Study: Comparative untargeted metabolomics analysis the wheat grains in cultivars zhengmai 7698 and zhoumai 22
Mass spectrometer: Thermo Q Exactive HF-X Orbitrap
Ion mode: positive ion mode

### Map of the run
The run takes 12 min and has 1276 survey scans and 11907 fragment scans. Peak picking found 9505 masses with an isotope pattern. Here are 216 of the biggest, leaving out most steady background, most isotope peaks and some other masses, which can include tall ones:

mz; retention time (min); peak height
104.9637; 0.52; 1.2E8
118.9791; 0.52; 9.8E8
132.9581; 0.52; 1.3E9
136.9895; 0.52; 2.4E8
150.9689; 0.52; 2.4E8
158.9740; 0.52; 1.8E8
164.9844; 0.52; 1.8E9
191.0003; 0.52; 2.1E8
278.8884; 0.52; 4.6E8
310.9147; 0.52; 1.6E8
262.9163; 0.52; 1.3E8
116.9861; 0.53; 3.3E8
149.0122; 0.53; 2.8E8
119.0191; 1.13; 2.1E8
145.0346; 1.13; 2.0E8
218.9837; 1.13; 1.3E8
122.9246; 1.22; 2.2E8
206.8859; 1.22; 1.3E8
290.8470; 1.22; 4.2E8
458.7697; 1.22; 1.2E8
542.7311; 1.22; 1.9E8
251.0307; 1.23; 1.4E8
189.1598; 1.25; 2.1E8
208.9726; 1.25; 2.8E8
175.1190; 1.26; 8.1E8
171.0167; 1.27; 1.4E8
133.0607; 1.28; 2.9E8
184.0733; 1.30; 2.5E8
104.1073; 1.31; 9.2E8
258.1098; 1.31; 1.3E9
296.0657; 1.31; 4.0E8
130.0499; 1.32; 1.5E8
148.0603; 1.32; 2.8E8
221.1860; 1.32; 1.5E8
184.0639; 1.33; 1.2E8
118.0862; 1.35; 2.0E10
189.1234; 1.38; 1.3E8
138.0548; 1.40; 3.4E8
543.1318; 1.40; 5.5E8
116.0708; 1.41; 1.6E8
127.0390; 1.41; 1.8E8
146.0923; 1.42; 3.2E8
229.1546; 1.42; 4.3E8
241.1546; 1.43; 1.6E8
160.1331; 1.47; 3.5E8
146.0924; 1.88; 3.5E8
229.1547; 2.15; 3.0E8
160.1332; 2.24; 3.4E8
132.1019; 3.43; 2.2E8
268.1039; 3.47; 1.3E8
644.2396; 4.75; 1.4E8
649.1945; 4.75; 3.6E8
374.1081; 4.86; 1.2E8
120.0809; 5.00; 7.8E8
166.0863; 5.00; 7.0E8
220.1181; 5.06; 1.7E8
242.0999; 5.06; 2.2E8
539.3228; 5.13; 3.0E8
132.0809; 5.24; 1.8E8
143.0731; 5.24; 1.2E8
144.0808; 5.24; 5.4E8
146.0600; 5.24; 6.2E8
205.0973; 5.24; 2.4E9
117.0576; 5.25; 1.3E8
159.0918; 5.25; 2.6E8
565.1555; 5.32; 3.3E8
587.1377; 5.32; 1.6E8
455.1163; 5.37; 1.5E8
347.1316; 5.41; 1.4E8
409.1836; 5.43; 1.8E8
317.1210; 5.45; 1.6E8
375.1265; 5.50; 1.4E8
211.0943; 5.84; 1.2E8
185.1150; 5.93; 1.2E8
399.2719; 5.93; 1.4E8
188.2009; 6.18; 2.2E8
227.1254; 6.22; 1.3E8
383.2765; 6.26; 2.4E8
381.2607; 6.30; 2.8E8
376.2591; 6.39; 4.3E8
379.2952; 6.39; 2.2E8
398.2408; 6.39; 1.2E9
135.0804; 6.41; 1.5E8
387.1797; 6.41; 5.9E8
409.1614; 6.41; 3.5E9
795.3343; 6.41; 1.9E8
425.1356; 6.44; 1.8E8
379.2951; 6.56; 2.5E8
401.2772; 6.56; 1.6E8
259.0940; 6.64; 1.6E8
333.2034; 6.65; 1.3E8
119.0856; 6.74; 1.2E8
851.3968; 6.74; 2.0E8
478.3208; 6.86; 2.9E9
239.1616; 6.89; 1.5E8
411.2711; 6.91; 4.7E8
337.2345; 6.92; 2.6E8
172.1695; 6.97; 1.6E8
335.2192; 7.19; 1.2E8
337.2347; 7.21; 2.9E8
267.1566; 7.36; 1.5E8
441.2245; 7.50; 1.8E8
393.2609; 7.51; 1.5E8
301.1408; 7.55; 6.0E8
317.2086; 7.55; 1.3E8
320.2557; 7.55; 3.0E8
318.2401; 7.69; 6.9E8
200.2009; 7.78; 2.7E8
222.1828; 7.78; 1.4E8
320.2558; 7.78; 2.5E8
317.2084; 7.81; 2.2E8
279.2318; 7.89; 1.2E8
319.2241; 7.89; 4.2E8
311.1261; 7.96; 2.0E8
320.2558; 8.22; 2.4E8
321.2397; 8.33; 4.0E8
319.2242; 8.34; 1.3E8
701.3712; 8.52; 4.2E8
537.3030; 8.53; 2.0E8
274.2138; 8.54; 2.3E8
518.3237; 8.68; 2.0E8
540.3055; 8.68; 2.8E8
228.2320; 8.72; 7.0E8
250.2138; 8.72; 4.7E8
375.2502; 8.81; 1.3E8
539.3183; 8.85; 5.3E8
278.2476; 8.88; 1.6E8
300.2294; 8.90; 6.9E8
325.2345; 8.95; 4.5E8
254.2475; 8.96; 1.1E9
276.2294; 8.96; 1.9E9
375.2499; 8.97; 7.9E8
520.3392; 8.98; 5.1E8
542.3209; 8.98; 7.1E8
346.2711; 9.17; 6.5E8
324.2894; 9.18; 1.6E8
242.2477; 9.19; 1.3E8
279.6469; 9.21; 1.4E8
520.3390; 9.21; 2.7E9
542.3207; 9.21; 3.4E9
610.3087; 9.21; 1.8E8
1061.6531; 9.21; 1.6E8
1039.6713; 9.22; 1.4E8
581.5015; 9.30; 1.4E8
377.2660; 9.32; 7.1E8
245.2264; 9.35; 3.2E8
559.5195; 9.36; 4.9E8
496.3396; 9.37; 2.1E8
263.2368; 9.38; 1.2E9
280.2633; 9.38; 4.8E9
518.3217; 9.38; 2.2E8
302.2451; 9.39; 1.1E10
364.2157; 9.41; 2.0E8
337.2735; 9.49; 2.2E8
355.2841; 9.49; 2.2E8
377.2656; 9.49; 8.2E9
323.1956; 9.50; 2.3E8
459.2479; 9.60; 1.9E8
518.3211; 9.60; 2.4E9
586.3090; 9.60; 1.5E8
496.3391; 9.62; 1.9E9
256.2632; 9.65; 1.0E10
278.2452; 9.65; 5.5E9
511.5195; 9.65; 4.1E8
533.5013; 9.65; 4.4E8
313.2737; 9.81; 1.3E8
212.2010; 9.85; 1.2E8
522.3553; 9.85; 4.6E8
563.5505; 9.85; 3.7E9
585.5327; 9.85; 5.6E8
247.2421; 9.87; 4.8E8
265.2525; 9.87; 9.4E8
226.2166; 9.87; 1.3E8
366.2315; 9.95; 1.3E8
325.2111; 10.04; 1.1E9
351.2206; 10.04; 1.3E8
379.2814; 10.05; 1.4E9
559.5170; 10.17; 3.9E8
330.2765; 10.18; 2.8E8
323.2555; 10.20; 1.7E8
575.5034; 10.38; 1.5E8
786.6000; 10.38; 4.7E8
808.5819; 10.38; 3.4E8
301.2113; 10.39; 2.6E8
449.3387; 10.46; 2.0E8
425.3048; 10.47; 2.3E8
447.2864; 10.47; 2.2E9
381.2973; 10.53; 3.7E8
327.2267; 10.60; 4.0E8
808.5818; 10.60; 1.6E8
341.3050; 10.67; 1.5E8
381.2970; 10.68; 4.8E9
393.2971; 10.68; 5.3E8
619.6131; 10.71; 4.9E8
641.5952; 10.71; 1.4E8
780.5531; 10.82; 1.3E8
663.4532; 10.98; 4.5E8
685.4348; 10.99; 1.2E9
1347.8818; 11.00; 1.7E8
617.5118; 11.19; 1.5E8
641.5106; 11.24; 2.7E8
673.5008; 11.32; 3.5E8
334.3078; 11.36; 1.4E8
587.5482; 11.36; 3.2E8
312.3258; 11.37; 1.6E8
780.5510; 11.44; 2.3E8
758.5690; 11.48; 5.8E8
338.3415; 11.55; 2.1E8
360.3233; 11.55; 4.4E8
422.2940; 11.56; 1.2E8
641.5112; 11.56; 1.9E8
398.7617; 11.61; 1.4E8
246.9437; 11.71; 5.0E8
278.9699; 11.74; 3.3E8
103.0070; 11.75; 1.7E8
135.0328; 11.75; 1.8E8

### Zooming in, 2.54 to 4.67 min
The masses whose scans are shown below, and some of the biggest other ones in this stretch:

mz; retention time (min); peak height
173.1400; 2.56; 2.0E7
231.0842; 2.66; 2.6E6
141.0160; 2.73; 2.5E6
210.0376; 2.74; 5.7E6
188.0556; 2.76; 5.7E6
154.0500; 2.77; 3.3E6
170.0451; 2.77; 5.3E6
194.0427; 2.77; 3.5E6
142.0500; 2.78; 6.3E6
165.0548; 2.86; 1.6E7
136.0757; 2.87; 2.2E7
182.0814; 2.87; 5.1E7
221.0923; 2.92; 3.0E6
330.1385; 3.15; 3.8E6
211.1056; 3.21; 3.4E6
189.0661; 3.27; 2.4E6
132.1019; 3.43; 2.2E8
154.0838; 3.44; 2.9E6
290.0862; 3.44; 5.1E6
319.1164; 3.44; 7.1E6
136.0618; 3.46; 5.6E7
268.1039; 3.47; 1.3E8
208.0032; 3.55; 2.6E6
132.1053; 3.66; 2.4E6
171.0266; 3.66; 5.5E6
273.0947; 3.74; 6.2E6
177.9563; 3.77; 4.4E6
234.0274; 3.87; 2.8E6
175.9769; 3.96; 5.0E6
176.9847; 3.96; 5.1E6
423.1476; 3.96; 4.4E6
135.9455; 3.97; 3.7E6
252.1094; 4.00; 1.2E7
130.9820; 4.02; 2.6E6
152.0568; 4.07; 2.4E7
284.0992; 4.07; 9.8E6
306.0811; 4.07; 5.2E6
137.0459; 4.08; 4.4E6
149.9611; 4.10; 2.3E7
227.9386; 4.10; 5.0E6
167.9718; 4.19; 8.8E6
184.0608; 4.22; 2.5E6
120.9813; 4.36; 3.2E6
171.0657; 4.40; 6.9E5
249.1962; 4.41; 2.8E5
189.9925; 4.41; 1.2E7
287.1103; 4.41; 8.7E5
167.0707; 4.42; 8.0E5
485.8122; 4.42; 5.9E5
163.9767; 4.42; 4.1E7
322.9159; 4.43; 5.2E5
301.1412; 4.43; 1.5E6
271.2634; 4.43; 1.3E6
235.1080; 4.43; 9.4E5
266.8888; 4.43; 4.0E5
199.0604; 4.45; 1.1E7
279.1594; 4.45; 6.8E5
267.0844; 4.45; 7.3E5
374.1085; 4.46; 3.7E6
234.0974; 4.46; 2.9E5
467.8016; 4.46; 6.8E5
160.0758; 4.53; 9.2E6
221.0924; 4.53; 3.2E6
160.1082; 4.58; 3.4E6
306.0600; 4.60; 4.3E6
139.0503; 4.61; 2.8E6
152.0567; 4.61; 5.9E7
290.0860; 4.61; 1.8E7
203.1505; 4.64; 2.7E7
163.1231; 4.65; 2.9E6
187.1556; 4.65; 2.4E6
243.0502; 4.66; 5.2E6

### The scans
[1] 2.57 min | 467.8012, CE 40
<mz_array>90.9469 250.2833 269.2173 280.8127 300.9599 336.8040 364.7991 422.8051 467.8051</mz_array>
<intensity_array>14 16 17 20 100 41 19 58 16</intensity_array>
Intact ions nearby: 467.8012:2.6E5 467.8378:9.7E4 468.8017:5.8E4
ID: Likely inorganic or metal-containing ion. (p = 0.80)

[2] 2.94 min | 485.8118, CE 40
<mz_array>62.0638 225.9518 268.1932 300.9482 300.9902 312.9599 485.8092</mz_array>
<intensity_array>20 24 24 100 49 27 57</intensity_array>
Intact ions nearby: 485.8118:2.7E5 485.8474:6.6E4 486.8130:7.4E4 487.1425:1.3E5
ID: Likely inorganic or metal-containing ion. This scan alone may not settle the call. (p = 0.78)

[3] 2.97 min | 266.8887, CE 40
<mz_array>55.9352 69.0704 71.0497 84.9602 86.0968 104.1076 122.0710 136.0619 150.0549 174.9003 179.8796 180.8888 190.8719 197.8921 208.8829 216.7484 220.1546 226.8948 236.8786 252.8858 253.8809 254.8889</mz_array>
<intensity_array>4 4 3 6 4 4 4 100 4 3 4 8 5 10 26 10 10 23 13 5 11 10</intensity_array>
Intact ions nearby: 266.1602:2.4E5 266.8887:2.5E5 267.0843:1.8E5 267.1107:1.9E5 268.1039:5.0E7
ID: Likely inorganic or metal-containing ion. (p = 0.80) The spectrum may be mixed.

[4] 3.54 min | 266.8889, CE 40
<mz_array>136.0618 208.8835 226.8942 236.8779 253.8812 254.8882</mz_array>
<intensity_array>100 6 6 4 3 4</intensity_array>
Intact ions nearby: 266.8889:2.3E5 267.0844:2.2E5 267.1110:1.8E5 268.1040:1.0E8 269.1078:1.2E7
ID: Likely inorganic or metal-containing ion. (p = 0.80) The spectrum may be mixed.

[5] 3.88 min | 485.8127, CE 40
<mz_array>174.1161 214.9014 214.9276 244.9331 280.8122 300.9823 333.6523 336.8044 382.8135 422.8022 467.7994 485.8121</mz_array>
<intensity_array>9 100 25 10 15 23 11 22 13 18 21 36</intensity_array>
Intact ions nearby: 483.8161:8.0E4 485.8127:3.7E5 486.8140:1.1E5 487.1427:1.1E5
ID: Likely inorganic or metal-containing ion. (p = 0.65)

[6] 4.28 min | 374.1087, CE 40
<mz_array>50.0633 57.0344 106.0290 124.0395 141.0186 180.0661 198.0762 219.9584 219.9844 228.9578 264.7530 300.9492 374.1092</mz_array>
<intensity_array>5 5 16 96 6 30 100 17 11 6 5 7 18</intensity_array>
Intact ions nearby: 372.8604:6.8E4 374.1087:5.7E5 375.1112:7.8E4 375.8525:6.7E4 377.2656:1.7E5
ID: Ion C15H20NO10+, likely [M+H]+ of C15H19NO10; structure open. (p = 0.94). Class: Organooxygen compounds.
Peak assignments: 57.0344 C3H5O+ | 106.0290 C6H4NO+ | 124.0395 C6H6NO2+ | 141.0186 C6H5O4+ | 180.0661 C9H10NO3+ | 198.0762 C9H12NO4+ | 374.1092 precursor
Candidates for C15H19NO10 [M+H]+, with the chance of each: O=C(OCC(O)COC1OC(C(=O)O)C(O)C(O)C1O)c1cccnc1 (in silico): 15% | O=C(OCC(CO)OC1OC(C(=O)O)C(O)C(O)C1O)c1cccnc1 (in silico): 6% | other: 79%

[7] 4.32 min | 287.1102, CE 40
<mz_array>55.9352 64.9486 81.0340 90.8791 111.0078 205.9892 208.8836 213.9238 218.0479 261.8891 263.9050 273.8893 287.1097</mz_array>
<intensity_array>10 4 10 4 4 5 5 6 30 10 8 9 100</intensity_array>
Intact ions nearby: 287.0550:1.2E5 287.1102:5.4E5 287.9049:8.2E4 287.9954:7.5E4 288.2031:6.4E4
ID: Fragments with one fitting formula: 81.0340 C5H5O+.

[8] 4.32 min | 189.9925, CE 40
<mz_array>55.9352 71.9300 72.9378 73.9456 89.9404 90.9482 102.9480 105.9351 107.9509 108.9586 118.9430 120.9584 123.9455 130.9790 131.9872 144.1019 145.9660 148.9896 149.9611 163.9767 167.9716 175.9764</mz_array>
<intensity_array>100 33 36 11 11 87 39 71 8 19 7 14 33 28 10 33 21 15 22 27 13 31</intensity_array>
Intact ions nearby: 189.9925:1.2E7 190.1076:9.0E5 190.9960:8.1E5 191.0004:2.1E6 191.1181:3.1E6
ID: Likely inorganic or metal-containing ion. (p = 0.80)

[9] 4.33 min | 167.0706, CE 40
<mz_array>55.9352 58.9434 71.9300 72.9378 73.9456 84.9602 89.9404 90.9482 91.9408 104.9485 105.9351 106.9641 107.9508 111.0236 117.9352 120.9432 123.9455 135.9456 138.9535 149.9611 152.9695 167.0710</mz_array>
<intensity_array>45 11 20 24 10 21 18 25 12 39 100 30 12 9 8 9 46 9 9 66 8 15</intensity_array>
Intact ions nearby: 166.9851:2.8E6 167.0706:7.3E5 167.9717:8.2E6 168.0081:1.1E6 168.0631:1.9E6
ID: Likely inorganic or metal-containing ion. (p = 0.80) The spectrum may be mixed.

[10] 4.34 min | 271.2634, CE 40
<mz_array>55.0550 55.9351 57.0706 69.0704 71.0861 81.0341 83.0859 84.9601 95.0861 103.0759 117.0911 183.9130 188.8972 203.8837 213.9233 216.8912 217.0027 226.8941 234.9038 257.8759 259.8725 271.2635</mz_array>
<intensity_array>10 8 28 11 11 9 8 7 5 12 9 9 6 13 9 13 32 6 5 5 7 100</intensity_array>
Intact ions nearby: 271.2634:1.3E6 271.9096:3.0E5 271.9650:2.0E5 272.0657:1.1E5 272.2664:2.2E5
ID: Ion C17H35O2+, likely [M+H]+ of C17H34O2; structure open.

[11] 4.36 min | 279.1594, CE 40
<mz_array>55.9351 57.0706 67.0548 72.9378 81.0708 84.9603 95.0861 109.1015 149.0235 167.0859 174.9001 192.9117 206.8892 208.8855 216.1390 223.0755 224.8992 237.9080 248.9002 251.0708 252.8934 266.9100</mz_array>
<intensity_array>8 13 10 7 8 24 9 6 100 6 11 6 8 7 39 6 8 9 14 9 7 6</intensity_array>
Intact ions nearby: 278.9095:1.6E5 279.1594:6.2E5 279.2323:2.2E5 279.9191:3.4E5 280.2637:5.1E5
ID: Composition C16H23O4+; not identified further. (p = 0.99). Class: Benzene and substituted derivatives.
Peak assignments: 57.0706 C4H9+ | 67.0548 C5H7+ | 81.0708 C6H9+ | 95.0861 C7H11+ | 109.1015 C8H13+ | 149.0235 C8H5O3+ | 167.0859 C13H11+
Candidates for C16H22O4 [M+H]+, with the chance of each: Dibutyl phthalate, CCCCOC(=O)c1ccccc1C(=O)OCCCC: 26% | Diisobutyl phthalate, CC(C)COC(=O)c1ccccc1C(=O)OCC(C)C: 5% | 2-Methyl butyl propyl phthalate, CCCOC(=O)c1ccccc1C(=O)OCC(C)CC: 4% | Octyl hydrogen phthalate, CCCCCCCCOC(=O)c1ccccc1C(=O)O: 3% | other: 62%

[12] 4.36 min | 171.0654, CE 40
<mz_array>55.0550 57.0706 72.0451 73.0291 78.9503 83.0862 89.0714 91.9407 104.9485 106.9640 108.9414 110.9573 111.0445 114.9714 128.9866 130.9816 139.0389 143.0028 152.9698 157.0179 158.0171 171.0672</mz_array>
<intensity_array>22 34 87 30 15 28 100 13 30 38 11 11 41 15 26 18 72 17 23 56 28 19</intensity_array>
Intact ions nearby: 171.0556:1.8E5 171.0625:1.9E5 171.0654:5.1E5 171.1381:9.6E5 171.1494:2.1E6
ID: Tentative composition C8H11O4+. The call may need more than this one scan. The spectrum may be mixed.

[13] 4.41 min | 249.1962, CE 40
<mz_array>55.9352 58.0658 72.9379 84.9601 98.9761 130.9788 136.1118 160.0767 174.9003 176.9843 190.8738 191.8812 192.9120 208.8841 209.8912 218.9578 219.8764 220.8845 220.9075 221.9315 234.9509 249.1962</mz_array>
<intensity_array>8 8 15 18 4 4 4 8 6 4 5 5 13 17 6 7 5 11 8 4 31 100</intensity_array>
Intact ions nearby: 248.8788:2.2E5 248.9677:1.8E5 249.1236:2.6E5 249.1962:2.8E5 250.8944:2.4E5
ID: Likely inorganic or metal-containing ion. (p = 0.80) The spectrum may be mixed.

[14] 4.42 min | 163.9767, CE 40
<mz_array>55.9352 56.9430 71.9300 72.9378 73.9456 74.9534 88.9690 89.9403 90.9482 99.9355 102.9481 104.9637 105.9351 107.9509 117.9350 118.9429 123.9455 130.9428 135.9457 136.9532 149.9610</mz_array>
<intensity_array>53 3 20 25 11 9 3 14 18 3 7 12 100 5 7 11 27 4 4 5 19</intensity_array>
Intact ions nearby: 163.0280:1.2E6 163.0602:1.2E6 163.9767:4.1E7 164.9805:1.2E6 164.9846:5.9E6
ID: Likely inorganic or metal-containing ion. (p = 0.80)

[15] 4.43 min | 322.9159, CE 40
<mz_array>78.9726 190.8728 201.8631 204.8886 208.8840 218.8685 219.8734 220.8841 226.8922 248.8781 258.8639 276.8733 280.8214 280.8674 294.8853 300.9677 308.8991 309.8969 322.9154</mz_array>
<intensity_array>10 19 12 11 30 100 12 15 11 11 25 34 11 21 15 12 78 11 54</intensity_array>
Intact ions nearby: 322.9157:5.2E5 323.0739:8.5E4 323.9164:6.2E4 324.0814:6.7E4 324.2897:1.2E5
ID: Likely inorganic or metal-containing ion. (p = 0.80)

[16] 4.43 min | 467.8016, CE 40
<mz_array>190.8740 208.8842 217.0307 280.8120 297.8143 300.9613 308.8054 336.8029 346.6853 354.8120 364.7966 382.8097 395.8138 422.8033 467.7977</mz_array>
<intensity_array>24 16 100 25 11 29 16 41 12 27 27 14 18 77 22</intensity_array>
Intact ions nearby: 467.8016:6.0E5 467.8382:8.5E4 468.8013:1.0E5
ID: Likely inorganic or metal-containing ion. (p = 0.80)

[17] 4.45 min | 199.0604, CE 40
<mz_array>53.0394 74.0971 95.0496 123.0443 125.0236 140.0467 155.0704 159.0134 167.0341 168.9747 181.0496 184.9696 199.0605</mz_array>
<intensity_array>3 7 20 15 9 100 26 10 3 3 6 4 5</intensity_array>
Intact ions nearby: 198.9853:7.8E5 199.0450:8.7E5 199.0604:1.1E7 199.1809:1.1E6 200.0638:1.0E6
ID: C9H10O5, seen as [M+H]+. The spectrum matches Syringic acid, COc1cc(C(=O)O)cc(OC)c1O (MSI level 2).
Peak assignments: 53.0394 C4H5+ | 95.0496 C6H7O+ | 123.0443 C7H7O2+ loss of C2H4O3 | 125.0236 C6H5O3+ loss of C3H6O2 | 140.0467 C7H8O3+• | 155.0704 C8H11O3+ loss of CO2 | 167.0341 C8H7O4+ loss of CH4O | 181.0496 C9H9O4+ loss of H2O | 199.0605 precursor

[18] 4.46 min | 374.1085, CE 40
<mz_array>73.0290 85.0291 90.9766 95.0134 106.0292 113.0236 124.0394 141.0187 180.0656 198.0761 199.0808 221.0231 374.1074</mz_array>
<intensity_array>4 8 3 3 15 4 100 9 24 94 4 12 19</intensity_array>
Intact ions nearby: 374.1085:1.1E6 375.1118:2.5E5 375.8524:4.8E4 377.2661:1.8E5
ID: Composition C15H20NO10+; not identified further. (p = 1.00). Class: Organooxygen compounds.
Peak assignments: 73.0290 C3H5O2+ | 85.0291 C4H5O2+ | 106.0292 C6H4NO+ | 113.0236 C5H5O3+ | 124.0394 C6H6NO2+ | 141.0187 C6H5O4+ | 180.0656 C9H10NO3+ | 198.0761 C9H12NO4+ | 374.1074 precursor

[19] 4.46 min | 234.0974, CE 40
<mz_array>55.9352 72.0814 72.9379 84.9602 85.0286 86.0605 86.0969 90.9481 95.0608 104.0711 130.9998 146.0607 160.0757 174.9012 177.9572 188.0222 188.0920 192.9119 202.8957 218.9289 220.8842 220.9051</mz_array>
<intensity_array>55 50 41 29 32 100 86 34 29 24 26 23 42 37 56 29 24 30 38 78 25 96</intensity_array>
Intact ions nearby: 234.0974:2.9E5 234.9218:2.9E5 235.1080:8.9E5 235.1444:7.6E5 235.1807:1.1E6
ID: Tentative composition C9H16NO6+. The call may need more than this one scan. Much of the strong signal is not assigned to this ion. The spectrum may be mixed.

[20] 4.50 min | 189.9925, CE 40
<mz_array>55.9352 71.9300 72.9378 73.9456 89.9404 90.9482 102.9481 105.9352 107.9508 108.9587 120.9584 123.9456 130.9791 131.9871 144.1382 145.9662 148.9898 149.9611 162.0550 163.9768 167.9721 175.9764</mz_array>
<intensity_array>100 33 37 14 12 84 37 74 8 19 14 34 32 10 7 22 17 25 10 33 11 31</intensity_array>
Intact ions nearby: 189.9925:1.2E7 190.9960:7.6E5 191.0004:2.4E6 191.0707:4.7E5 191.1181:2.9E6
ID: Likely inorganic or metal-containing ion. (p = 0.80)

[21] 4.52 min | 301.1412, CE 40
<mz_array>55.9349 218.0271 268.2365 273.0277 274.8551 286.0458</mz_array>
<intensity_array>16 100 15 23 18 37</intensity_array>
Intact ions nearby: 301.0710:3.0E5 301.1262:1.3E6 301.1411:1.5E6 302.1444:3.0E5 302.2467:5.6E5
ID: Composition C16H22NaO4+; not identified further. This ion alone may not settle the call. The spectrum may be mixed.

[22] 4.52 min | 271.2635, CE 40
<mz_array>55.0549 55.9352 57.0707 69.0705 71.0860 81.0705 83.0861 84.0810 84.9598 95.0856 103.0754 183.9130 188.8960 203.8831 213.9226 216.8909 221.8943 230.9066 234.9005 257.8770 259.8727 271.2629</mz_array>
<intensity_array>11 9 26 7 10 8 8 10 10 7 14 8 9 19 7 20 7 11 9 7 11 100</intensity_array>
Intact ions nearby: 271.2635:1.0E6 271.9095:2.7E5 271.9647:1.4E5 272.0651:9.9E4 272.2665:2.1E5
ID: Fragments with one fitting formula: 83.0861 C6H11+, 71.0860 C5H11+, 69.0705 C5H9+, 57.0707 C4H9+, 55.0549 C4H7+.

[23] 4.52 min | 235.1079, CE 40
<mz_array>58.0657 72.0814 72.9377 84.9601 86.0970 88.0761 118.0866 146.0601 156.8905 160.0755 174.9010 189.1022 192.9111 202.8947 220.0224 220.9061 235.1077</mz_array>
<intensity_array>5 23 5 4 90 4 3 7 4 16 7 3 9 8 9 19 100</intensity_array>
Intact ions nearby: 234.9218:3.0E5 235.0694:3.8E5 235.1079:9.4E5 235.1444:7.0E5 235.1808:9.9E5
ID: Tentative composition C12H15N2O3+. This scan alone may not settle the call. The spectrum may be mixed.

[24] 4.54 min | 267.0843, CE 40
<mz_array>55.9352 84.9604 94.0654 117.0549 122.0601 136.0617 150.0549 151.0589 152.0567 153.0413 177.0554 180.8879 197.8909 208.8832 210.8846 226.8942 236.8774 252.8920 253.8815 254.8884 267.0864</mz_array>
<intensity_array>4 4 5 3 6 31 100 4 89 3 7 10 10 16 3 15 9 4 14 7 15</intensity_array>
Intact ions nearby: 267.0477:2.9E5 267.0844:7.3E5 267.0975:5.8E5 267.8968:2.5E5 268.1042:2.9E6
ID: Unknown. The spectrum may be mixed.

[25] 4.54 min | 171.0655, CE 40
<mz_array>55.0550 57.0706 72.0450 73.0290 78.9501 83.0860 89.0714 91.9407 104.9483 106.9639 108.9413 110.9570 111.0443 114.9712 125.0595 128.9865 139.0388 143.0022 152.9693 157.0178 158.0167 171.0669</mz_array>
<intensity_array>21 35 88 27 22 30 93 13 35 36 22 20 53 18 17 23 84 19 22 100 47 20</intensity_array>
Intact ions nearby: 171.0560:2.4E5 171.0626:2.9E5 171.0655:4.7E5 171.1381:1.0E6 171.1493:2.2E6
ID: Tentative composition C8H11O4+. The call may need more than this one scan. The spectrum may be mixed.

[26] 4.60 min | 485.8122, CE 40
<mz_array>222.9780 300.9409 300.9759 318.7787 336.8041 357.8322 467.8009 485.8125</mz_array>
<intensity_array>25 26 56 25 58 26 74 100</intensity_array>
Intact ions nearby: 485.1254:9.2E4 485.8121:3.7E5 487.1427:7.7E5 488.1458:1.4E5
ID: Likely inorganic or metal-containing ion. This scan alone may not settle the call. (p = 0.78)

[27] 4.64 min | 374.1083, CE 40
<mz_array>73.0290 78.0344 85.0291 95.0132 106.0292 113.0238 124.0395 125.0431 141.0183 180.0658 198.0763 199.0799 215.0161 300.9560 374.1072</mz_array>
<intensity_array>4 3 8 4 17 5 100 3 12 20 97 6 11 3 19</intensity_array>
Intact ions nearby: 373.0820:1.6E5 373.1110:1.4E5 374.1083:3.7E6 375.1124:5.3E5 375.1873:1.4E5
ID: Ion C15H20NO10+, likely [M+H]+ of C15H19NO10; structure open. (p = 0.96).
Peak assignments: 85.0291 C4H5O2+ | 106.0292 C6H4NO+ | 113.0238 C5H5O3+ | 124.0395 C6H6NO2+ | 141.0183 C6H5O4+ | 180.0658 C9H10NO3+ | 198.0763 C9H12NO4+ | 374.1072 precursor
Candidates for C15H19NO10 [M+H]+, with the chance of each: O=C(OCC(O)COC1OC(C(=O)O)C(O)C(O)C1O)c1cccnc1 (in silico): 15% | O=C(OCC(CO)OC1OC(C(=O)O)C(O)C(O)C1O)c1cccnc1 (in silico): 6% | other: 79%

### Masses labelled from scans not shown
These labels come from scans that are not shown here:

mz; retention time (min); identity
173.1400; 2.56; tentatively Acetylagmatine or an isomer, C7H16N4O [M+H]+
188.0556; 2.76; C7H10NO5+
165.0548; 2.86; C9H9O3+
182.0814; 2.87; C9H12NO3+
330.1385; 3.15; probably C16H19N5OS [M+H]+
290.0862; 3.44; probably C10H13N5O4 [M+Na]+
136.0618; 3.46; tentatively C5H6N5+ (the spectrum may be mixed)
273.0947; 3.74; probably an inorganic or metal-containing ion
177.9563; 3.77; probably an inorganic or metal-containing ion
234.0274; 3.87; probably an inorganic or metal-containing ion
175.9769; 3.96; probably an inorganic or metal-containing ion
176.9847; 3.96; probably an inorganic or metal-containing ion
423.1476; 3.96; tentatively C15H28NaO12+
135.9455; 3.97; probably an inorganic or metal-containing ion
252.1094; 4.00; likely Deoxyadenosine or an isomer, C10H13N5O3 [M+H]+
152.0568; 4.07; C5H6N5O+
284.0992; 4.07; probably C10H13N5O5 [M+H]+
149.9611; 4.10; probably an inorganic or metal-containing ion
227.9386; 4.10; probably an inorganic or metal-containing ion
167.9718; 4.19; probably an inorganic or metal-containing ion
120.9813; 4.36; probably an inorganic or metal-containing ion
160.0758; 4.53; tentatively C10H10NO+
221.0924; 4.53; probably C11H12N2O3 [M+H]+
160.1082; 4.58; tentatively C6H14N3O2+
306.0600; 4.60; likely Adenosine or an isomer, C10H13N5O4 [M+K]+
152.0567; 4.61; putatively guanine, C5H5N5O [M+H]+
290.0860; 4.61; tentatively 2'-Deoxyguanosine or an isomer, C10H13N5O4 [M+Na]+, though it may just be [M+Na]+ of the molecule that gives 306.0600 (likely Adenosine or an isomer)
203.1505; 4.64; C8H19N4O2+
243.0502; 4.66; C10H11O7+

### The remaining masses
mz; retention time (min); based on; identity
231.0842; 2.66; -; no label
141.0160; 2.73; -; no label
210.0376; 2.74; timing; probably [M+Na]+ of the molecule that gives 188.0556 (C7H9NO5)
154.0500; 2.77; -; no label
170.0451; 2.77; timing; probably [M+H-H2O]+ of the molecule that gives 188.0556 (C7H9NO5)
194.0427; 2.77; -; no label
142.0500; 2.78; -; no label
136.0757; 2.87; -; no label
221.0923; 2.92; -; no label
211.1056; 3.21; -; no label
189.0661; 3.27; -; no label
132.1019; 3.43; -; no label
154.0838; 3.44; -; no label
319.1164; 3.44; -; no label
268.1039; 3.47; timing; probably [M+H]+ of the molecule that gives 290.0862 (C10H13N5O4)
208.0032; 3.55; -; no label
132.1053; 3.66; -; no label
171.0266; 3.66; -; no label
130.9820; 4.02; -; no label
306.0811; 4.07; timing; probably [M+Na]+ of the molecule that gives 284.0992 (C10H13N5O5)
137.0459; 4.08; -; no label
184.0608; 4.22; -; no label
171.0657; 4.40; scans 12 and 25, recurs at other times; tentatively C8H11O4+ (the spectrum may be mixed) (perhaps background, or a peak's tail)
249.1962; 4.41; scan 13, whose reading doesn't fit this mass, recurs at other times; no label (perhaps background, or a peak's tail)
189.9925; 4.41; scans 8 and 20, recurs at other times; probably an inorganic or metal-containing ion (perhaps background, or a peak's tail)
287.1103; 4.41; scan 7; no label
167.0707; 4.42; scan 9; probably an inorganic or metal-containing ion
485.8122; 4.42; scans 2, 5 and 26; probably an inorganic or metal-containing ion
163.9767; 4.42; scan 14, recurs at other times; probably an inorganic or metal-containing ion (perhaps background, or a peak's tail)
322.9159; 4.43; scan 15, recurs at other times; probably an inorganic or metal-containing ion (perhaps background, or a peak's tail)
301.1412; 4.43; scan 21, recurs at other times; probably C16H22NaO4+ (the spectrum may be mixed) (perhaps background, or a peak's tail)
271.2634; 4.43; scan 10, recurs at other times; probably C17H34O2 [M+H]+ (perhaps background, or a peak's tail)
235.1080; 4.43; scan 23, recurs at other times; tentatively C12H15N2O3+ (the spectrum may be mixed) (perhaps background, or a peak's tail)
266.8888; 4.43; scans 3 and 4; probably an inorganic or metal-containing ion
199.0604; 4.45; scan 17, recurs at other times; putatively Syringic acid, C9H10O5 [M+H]+ (perhaps background, or a peak's tail)
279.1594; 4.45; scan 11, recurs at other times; C16H23O4+ (perhaps background, or a peak's tail)
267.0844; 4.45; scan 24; no label
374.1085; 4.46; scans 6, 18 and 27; probably C15H19NO10 [M+H]+
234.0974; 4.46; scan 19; tentatively C9H16NO6+ (the spectrum may be mixed)
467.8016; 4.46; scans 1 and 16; probably an inorganic or metal-containing ion
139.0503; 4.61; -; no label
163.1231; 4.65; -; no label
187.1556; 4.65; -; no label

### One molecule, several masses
- At 2.76 min, 3 masses probably come from one molecule, C7H9NO5: 188.0556 [M+H]+, 210.0376 [M+Na]+ and 170.0451 [M+H-H2O]+.
- At 3.44 min, 2 masses probably come from one molecule, C10H13N5O4: 290.0862 [M+Na]+ and 268.1039 [M+H]+.
- At 4.07 min, 2 masses probably come from one molecule, C10H13N5O5: 284.0992 [M+H]+ and 306.0811 [M+Na]+.